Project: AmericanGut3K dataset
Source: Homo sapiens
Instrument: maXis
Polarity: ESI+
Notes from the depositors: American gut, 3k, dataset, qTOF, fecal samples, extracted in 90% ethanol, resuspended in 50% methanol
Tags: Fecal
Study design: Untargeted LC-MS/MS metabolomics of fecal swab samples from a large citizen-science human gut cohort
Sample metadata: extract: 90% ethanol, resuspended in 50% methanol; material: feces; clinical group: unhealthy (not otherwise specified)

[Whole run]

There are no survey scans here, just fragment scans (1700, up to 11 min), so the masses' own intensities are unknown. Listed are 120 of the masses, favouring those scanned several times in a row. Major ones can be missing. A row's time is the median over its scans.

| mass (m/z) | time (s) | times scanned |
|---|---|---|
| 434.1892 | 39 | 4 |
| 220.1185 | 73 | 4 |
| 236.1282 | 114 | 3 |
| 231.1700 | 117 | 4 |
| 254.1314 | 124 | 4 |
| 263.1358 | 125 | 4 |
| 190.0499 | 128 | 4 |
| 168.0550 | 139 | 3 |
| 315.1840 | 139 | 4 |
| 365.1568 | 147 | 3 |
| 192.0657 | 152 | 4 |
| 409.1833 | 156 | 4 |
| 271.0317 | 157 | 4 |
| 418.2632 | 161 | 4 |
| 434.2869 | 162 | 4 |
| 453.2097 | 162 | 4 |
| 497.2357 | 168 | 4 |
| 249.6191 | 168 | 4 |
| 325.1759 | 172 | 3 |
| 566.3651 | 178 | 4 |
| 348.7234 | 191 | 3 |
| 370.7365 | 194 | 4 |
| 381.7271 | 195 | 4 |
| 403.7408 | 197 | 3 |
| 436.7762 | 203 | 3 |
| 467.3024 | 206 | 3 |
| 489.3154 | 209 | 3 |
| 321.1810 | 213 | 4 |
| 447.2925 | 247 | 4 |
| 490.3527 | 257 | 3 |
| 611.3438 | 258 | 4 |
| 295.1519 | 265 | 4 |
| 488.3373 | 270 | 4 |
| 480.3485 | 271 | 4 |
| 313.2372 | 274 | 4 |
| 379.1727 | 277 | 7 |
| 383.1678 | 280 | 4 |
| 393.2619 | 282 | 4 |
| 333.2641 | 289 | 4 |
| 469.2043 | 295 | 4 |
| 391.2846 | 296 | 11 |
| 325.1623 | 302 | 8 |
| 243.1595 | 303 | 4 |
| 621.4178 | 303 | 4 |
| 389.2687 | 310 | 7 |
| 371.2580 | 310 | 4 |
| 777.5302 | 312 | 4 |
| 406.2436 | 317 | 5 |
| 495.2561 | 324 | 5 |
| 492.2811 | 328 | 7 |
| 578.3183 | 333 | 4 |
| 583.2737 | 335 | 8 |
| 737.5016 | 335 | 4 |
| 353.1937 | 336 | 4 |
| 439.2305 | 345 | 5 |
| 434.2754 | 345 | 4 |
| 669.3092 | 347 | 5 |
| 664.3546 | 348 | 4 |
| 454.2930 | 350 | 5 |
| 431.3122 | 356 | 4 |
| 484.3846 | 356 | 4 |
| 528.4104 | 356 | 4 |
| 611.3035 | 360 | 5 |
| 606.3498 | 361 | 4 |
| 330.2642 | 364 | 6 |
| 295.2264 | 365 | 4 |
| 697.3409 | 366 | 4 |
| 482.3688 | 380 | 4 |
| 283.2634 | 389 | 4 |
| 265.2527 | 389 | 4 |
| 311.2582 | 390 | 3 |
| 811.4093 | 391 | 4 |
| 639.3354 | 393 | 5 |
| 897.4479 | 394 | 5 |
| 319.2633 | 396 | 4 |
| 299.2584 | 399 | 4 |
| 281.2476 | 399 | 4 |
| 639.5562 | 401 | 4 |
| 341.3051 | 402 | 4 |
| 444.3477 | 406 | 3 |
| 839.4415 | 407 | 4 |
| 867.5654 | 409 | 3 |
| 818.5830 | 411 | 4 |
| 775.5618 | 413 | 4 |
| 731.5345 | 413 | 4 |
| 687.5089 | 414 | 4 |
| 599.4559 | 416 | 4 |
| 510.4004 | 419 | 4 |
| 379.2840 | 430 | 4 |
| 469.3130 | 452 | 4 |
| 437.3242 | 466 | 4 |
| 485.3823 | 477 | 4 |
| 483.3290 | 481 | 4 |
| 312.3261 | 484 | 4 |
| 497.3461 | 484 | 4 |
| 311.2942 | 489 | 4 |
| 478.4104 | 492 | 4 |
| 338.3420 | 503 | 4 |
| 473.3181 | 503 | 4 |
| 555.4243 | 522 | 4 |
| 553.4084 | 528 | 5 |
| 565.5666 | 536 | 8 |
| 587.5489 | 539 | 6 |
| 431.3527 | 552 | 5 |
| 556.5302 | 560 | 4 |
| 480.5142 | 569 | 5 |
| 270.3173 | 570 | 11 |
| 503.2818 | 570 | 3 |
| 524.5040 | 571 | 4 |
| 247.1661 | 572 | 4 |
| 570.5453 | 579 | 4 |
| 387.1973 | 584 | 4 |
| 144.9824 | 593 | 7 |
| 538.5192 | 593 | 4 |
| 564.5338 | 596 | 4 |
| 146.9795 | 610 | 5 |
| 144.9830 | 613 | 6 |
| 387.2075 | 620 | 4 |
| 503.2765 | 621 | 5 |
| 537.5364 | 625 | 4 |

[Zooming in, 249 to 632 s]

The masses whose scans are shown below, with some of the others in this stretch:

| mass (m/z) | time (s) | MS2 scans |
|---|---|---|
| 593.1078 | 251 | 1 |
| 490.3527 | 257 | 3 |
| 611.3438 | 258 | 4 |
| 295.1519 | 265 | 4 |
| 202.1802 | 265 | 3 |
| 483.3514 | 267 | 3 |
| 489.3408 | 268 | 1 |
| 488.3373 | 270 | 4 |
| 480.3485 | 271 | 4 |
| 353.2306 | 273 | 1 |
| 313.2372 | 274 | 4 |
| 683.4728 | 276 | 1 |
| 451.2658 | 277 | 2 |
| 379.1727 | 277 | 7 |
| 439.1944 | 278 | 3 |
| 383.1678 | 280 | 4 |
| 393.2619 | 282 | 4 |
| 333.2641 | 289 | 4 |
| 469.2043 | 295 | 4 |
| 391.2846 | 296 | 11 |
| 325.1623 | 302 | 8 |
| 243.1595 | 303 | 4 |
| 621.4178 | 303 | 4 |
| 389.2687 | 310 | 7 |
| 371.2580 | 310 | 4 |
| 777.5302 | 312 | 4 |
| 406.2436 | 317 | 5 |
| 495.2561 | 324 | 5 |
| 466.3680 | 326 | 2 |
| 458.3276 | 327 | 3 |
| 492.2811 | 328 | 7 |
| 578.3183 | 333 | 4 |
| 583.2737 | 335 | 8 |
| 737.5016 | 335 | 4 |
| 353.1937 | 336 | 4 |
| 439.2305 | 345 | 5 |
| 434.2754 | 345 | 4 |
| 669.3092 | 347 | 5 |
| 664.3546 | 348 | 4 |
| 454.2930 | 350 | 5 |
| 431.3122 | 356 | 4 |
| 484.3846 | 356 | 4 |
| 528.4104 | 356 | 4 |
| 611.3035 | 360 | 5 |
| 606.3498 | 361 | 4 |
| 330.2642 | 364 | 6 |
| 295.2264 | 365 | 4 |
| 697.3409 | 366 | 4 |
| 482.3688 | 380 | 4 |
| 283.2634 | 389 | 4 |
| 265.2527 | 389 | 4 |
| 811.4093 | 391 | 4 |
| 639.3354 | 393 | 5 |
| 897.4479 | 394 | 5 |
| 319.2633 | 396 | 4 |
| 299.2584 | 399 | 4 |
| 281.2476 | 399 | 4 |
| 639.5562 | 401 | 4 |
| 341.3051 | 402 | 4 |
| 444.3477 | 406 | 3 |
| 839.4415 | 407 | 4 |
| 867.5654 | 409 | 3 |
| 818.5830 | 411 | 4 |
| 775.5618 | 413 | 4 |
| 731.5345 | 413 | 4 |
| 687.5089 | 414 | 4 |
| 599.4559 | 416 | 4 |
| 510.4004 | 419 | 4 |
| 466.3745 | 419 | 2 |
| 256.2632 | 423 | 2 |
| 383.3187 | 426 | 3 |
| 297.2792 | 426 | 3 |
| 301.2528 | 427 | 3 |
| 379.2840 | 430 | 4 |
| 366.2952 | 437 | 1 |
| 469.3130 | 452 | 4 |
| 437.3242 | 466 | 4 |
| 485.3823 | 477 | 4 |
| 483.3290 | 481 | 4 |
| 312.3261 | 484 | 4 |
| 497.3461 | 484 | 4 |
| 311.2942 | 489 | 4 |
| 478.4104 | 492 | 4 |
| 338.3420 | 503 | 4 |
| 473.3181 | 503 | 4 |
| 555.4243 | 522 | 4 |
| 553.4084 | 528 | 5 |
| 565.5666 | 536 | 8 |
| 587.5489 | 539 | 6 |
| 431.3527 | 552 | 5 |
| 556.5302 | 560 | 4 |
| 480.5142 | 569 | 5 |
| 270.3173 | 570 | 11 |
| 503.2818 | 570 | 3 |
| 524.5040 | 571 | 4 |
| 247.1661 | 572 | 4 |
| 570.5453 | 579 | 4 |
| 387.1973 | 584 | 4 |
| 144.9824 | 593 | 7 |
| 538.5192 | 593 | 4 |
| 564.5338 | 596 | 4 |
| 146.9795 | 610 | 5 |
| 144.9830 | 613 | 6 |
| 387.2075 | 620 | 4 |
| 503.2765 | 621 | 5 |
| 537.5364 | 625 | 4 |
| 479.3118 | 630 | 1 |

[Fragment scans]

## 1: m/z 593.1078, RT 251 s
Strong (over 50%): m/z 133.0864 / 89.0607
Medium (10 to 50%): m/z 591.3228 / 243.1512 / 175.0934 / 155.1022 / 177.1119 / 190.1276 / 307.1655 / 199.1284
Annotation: Not annotated.

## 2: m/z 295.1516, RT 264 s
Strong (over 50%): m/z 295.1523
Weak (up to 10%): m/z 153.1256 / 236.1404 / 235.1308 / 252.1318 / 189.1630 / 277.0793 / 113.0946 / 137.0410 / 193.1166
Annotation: Tentative composition C14H24NaO5+.

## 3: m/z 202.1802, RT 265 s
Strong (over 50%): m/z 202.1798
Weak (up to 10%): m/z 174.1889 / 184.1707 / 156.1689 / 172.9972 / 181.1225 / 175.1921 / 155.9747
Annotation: Composition C11H24NO2+; not identified further. A better scan would help confirm this.

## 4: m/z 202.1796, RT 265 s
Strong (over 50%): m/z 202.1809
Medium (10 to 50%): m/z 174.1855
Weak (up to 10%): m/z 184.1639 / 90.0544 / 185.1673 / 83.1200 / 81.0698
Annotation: C11H24NO2+; most likely C11H23NO2 as [M+H]+. No structure assigned. A better scan would help confirm this. Estimated probability 0.87.
Annotated peaks:
  81.0698 C6H9+
  90.0544 C3H8NO2+
  174.1855 C10H24NO+ (CO lost)
  202.1809 precursor
Ranked candidates for C11H23NO2 [M+H]+:
  14% CCCCCCCCN(C=O)CCO (in silico)
  86% none of these

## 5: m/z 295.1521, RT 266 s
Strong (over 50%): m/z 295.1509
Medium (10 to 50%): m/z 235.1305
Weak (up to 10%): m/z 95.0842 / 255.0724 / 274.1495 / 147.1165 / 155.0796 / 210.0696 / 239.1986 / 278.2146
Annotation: Tentative composition C14H24NaO5+. A better scan would help confirm this.

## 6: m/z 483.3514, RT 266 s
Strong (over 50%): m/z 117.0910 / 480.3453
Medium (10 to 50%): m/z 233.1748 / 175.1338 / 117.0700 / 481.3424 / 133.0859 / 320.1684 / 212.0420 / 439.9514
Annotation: [M+H]+ of C24H50O9; best candidate, uncertain: PPG (8), CC(O)COC(C)COC(C)COC(C)COC(C)COC(C)COC(C)COC(C)CO.

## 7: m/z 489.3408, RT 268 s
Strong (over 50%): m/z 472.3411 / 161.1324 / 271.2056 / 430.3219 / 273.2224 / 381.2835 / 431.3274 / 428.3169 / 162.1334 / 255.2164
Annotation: Tentative composition C29H46NO5+. What was isolated is the M+1 isotope of that ion.

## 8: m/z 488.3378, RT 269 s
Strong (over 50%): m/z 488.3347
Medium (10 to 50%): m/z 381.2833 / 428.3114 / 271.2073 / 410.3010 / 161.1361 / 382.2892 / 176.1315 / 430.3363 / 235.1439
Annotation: Composition C29H46NO5+; not identified further. A better scan would help confirm this.

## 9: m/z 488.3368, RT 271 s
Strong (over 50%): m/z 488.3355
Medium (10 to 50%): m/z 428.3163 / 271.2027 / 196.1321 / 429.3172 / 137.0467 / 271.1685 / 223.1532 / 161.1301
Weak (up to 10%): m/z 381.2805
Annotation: Tentative composition C29H46NO5+.

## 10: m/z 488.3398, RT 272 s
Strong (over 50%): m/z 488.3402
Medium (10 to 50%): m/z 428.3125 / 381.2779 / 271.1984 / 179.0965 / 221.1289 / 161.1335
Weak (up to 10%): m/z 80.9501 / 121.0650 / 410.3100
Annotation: Fragments with one fitting formula: 121.0650 C8H9O+.

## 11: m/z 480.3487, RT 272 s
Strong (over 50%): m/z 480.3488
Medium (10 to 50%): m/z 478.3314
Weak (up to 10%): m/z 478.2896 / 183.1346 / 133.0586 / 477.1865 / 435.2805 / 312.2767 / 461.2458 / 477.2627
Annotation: Unassigned.

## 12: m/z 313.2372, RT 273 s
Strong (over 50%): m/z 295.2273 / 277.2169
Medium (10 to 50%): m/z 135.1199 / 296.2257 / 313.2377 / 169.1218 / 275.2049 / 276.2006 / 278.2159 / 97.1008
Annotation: C18H33O4+; most likely C18H32O4 as [M+H]+. No structure assigned.

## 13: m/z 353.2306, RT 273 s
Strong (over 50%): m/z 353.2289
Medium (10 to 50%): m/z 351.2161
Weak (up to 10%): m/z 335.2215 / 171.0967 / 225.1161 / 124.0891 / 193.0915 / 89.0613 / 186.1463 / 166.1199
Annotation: Tentative composition C20H33O5+. A better scan would help confirm this.

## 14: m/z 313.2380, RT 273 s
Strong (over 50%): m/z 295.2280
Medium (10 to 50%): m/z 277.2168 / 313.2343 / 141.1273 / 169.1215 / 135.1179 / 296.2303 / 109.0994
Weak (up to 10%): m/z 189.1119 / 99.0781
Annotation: C18H33O4+; most likely C18H32O4 as [M+H]+. No structure assigned. Estimated probability 0.84.
Annotated peaks:
  141.1273 C9H17O+
  169.1215 C10H17O2+
  189.1119 C9H17O4+
  277.2168 C18H29O2+ (2 H2O lost)
  295.2280 C18H31O3+ (H2O lost)
  313.2343 precursor

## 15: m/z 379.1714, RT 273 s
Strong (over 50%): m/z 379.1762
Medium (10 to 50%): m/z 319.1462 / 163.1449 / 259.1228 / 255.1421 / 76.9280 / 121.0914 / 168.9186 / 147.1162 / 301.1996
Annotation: Fragments with one fitting formula: 147.1162 C11H15+.

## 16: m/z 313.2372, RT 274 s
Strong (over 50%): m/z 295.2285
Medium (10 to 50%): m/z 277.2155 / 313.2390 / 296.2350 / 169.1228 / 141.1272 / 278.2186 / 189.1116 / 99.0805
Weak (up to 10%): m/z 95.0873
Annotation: C18H33O4+; most likely C18H32O4 as [M+H]+. No structure assigned. Estimated probability 0.72.
Annotated peaks:
  99.0805 C6H11O+
  141.1272 C9H17O+
  169.1228 C10H17O2+
  189.1116 C9H17O4+
  277.2155 C18H29O2+ (2 H2O lost)
  313.2390 precursor

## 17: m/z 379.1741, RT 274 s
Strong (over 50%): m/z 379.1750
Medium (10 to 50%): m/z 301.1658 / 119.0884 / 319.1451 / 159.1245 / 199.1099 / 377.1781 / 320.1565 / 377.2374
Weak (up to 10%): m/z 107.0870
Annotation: Mass differences fit C6H12O6 to 199.1099.

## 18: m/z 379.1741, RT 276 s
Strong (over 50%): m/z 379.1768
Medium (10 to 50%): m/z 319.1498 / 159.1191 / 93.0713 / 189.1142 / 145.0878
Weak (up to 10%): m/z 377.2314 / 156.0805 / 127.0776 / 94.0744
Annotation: Tentative composition C20H27O7+. A better scan would help confirm this.

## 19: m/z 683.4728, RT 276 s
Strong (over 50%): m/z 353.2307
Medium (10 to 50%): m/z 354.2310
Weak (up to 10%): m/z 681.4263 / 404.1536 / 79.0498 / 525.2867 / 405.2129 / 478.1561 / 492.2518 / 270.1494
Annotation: No annotation.

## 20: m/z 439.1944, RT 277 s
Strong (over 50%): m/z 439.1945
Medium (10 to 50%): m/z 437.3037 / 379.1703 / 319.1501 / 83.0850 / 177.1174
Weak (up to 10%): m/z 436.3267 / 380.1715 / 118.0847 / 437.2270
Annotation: Tentative composition C20H32NaO9+. A better scan would help confirm this.

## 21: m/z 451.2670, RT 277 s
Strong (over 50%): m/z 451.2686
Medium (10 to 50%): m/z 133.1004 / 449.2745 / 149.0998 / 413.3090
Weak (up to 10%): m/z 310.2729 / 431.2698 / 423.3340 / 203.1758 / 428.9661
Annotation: Unassigned.

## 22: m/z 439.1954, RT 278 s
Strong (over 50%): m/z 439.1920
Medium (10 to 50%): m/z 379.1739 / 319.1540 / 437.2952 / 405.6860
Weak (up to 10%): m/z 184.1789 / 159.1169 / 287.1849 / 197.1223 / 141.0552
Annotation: Tentative composition C20H32NaO9+. A better scan would help confirm this.

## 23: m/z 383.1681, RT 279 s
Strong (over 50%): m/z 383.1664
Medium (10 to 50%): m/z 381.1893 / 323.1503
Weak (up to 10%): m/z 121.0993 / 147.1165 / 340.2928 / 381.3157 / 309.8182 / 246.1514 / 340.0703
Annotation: Tentative composition C17H28NaO8+. A better scan would help confirm this.

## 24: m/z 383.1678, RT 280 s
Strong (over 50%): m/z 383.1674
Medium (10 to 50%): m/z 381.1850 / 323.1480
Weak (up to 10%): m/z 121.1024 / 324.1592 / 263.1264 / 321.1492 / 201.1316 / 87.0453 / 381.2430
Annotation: Tentative composition C17H28NaO8+. A better scan would help confirm this.

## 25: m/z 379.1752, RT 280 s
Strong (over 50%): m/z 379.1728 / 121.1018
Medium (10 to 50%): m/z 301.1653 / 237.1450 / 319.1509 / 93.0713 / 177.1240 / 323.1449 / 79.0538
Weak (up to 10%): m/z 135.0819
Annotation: Composition C20H27O7+; not identified further.

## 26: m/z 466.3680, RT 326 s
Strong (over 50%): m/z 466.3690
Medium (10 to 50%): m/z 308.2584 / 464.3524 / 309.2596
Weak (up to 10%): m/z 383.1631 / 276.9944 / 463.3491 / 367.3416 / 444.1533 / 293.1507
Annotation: Unknown.

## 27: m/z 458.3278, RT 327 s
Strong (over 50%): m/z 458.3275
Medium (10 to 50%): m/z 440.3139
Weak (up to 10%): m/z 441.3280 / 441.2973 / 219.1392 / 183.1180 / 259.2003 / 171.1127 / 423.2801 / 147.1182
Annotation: Tentative composition C28H44NO4+.

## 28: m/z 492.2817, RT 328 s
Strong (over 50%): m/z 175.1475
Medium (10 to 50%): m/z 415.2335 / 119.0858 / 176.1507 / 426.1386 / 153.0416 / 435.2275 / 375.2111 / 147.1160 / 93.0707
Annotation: C23H42NO10+; most likely C23H38O10 as [M+NH4]+. No structure assigned. A better scan would help confirm this. Estimated probability 0.87.
Annotated peaks:
  93.0707 C7H9+
  119.0858 C9H11+
  147.1160 C11H15+
  153.0416 C7H7NO3+•
  175.1475 C13H19+
  415.2335 C21H35O8+ (C2H7NO2 lost)

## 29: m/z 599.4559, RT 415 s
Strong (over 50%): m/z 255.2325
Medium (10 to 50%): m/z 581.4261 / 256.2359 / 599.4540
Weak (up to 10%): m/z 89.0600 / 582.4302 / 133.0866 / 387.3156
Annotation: Tentative composition C31H65O10+. What was isolated is the M+2 isotope of that ion. Estimated probability 0.64.

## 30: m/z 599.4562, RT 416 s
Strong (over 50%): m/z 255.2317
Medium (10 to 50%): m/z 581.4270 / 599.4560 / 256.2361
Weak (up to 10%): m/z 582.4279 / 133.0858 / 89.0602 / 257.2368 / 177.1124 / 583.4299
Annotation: Tentative composition C40H59N2O2+. This spectrum alone may not be enough to confirm it. Estimated probability 0.69.
Annotated peaks:
  255.2317 C16H31O2+
  599.4560 precursor

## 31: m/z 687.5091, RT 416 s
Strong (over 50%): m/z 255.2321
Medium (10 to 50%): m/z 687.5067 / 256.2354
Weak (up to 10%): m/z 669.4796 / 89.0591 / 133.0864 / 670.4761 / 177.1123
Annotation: Tentative composition C35H73O12+. What was isolated is the M+2 isotope of that ion. Estimated probability 0.72.

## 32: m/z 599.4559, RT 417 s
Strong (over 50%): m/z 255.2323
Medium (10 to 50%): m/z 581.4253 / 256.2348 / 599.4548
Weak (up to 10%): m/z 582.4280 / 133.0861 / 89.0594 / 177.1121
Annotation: Tentative composition C40H59N2O2+. This spectrum alone may not be enough to confirm it. Estimated probability 0.57.
Annotated peaks:
  255.2323 C16H31O2+
  581.4253 C40H55NO2+•
  599.4548 precursor

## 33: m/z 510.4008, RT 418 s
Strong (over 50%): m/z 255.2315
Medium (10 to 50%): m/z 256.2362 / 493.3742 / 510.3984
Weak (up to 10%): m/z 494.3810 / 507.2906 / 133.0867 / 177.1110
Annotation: Tentatively CCCCCCCCCCCCCC(=O)OCCOCCOCCOCCOCCOCCO or a related isomer (C26H52O8, [M+NH4]+). Estimated probability 0.60. Likely class: Fatty Acyls.
Annotated peaks:
  255.2315 C16H31O2+
  493.3742 C26H53O8+ (NH3 lost)
  510.3984 precursor

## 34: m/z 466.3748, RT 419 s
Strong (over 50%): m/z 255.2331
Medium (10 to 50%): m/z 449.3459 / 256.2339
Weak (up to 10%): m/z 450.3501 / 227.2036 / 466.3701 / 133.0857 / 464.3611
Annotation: Tentative composition C24H52NO7+. A better scan would help confirm this.

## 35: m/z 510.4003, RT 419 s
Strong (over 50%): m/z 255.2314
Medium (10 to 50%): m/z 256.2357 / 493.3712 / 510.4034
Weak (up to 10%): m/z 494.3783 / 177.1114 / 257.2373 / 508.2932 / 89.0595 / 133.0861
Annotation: Tentatively CCCCCCCCCCCCCC(=O)OCCOCCOCCOCCOCCOCCO or a related isomer (C26H52O8, [M+NH4]+). Estimated probability 0.60.
Annotated peaks:
  177.1114 C8H17O4+
  255.2314 C16H31O2+
  493.3712 C26H53O8+ (NH3 lost)
  510.4034 precursor

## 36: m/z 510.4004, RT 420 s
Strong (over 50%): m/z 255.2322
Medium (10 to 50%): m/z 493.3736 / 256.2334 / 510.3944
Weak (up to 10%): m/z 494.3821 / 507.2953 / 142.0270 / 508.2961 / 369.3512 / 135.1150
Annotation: Tentatively CCCCCCCCCCCCCC(=O)OCCOCCOCCOCCOCCOCCO or a related isomer (C26H52O8, [M+NH4]+). Estimated probability 0.58. Likely class: Fatty Acyls.
Annotated peaks:
  255.2322 C16H31O2+
  493.3736 C26H53O8+ (NH3 lost)
  510.3944 precursor

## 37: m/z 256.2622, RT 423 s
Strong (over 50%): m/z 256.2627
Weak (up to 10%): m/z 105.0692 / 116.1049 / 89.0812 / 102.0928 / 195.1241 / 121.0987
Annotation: Composition C16H34NO+; not identified further. A better scan would help confirm this.

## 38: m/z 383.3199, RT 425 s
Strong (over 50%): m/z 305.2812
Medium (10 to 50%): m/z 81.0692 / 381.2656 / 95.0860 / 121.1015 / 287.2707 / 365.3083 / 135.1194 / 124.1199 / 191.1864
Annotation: Mass differences fit H2O to 365.3083. Fragments with one fitting formula: 121.1015 C9H13+, 95.0860 C7H11+, 81.0692 C6H9+.

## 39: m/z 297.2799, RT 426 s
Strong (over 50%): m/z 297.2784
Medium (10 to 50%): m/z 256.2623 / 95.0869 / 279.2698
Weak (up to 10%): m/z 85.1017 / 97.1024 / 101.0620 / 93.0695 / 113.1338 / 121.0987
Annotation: Composition C19H37O2+; not identified further. A better scan would help confirm this.

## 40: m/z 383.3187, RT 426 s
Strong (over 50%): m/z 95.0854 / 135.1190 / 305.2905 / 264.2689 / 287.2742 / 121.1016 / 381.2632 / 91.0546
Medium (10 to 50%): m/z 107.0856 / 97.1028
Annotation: Fragments with one fitting formula: 121.1016 C9H13+, 107.0856 C8H11+, 95.0854 C7H11+, 91.0546 C7H7+.

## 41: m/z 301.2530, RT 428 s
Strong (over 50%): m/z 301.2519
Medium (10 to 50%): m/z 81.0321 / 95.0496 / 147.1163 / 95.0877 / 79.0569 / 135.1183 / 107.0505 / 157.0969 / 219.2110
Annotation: Composition C21H33O+; not identified further. A better scan would help confirm this.

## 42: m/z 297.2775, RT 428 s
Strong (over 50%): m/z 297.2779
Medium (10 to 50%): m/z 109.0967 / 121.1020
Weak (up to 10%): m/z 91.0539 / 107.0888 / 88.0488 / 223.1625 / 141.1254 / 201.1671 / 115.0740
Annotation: Composition C19H37O2+; not identified further. A better scan would help confirm this.

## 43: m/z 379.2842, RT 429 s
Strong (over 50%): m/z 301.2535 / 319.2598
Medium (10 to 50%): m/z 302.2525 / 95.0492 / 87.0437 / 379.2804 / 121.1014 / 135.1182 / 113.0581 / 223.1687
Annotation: Composition C23H39O4+; not identified further. A better scan would help confirm this. Estimated probability 0.96.
Annotated peaks:
  87.0437 C4H7O2+
  95.0492 C6H7O+
  121.1014 C9H13+
  223.1687 C14H23O2+
  301.2535 C21H33O+ (C2H6O3 lost)
  379.2804 precursor

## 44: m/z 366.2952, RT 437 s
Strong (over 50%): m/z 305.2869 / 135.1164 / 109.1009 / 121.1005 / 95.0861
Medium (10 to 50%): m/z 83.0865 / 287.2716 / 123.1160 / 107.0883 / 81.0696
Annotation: Fragments with one fitting formula: 135.1164 C10H15+, 123.1160 C9H15+, 121.1005 C9H13+, 109.1009 C8H13+, 95.0861 C7H11+, 81.0696 C6H9+.

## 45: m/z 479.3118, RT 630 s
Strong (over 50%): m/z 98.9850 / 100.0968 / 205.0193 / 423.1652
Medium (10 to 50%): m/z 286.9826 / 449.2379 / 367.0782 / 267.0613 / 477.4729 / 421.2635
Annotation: Tentative composition C24H48O7P+. A better scan would help confirm this.

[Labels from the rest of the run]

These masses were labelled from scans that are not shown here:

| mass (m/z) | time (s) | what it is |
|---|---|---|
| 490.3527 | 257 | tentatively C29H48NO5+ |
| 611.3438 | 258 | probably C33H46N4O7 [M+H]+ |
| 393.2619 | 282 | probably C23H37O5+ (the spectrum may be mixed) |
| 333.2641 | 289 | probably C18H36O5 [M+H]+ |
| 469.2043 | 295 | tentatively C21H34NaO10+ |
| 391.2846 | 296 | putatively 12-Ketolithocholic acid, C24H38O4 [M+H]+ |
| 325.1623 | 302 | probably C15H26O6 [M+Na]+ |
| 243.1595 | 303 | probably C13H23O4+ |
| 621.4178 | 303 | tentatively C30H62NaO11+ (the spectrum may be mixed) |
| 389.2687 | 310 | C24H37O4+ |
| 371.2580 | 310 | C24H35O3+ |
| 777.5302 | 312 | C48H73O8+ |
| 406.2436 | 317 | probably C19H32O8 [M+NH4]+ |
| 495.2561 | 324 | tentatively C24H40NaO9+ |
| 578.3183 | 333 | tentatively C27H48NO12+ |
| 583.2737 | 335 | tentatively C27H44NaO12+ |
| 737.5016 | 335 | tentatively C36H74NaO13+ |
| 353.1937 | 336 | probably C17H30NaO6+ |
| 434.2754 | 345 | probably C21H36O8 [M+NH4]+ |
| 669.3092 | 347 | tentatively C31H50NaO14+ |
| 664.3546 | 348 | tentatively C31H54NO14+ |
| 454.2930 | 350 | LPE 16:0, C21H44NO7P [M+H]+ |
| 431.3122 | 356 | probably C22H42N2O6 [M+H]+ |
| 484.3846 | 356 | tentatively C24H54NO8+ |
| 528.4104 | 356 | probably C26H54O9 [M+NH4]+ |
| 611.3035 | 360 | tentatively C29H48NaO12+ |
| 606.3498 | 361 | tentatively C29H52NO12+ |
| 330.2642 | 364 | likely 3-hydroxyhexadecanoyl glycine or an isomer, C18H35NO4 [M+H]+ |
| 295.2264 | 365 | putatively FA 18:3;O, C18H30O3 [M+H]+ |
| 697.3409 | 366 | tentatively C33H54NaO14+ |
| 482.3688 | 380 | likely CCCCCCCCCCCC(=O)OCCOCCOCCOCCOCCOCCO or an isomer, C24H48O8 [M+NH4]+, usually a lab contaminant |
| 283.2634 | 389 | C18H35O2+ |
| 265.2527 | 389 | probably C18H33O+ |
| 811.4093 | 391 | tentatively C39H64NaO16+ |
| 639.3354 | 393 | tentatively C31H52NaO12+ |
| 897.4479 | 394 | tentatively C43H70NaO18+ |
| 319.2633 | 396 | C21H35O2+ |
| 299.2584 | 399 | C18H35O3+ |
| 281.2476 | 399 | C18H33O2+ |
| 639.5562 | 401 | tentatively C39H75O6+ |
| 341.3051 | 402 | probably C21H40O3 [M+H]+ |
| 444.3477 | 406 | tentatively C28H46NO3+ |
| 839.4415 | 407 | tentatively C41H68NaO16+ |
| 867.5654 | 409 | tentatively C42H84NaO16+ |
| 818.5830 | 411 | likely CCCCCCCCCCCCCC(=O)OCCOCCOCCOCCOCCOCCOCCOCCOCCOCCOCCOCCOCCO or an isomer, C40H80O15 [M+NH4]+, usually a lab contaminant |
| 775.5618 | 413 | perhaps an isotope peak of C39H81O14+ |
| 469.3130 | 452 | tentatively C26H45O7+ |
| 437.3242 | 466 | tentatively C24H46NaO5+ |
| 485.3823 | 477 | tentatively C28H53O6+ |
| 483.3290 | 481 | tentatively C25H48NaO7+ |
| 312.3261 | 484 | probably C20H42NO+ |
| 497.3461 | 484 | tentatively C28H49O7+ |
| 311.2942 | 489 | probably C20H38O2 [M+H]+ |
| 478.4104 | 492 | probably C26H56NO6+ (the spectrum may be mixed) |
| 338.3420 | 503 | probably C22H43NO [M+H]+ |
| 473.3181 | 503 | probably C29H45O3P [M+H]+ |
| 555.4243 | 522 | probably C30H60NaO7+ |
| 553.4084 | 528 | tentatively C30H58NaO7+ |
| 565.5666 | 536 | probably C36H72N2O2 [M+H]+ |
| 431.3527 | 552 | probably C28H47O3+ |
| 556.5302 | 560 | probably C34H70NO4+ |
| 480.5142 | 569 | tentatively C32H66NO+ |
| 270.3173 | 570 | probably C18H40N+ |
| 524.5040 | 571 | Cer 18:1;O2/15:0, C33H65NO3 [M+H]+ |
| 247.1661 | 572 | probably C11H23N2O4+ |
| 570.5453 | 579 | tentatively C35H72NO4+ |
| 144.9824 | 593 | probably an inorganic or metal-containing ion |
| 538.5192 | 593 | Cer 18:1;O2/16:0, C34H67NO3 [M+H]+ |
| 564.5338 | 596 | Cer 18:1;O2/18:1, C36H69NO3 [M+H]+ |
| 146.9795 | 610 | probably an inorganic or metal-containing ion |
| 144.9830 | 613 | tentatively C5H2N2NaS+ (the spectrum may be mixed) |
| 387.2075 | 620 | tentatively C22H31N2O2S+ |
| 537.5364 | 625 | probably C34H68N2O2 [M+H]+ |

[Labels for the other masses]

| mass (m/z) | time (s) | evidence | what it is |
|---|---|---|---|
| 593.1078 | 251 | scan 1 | not assigned |
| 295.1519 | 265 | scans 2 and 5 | tentatively C14H24NaO5+ |
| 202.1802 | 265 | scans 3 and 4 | probably C11H23NO2 [M+H]+ |
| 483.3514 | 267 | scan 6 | tentatively PPG (8), C24H50O9 [M+H]+, usually a lab contaminant |
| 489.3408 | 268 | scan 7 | perhaps an isotope peak of C29H46NO5+ |
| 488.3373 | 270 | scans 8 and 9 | probably C29H46NO5+ |
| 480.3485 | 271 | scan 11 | not assigned |
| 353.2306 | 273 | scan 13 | tentatively C20H33O5+ |
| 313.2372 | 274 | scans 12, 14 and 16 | probably C18H32O4 [M+H]+ |
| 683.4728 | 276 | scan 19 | not assigned |
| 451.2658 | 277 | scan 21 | not assigned |
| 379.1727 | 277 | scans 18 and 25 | tentatively C20H27O7+ |
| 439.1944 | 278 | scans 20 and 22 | tentatively C20H32NaO9+ |
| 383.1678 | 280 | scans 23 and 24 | tentatively C17H28NaO8+ |
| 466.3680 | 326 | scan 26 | not assigned |
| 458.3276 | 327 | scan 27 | tentatively C28H44NO4+ |
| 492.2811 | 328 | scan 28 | probably C23H38O10 [M+NH4]+ |
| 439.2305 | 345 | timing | probably [M+Na]+ of the molecule that gives 434.2754 (C21H36O8) |
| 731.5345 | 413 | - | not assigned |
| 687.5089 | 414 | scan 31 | perhaps an isotope peak of C35H73O12+ |
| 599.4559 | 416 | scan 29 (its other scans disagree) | perhaps an isotope peak of C31H65O10+ |
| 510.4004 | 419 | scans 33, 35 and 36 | tentatively CCCCCCCCCCCCCC(=O)OCCOCCOCCOCCOCCOCCO or an isomer, C26H52O8 [M+NH4]+, usually a lab contaminant |
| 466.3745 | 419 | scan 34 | tentatively C24H52NO7+ |
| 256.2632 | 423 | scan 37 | probably C16H34NO+ |
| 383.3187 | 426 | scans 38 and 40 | not assigned |
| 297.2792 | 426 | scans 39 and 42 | probably C19H37O2+ |
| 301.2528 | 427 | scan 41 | probably C21H33O+ |
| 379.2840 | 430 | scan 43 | probably C23H39O4+ |
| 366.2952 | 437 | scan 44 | not assigned |
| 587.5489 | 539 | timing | probably [M+Na]+ of the molecule that gives 565.5666 (C36H72N2O2) |
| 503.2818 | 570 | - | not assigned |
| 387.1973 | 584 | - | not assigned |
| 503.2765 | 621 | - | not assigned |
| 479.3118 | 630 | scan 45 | tentatively C24H48O7P+ |

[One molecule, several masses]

- At 345 s, 2 masses probably come from one molecule, C21H36O8: 434.2754 [M+NH4]+ and 439.2305 [M+Na]+.
- At 536 s, 2 masses probably come from one molecule, C36H72N2O2: 565.5666 [M+H]+ and 587.5489 [M+Na]+.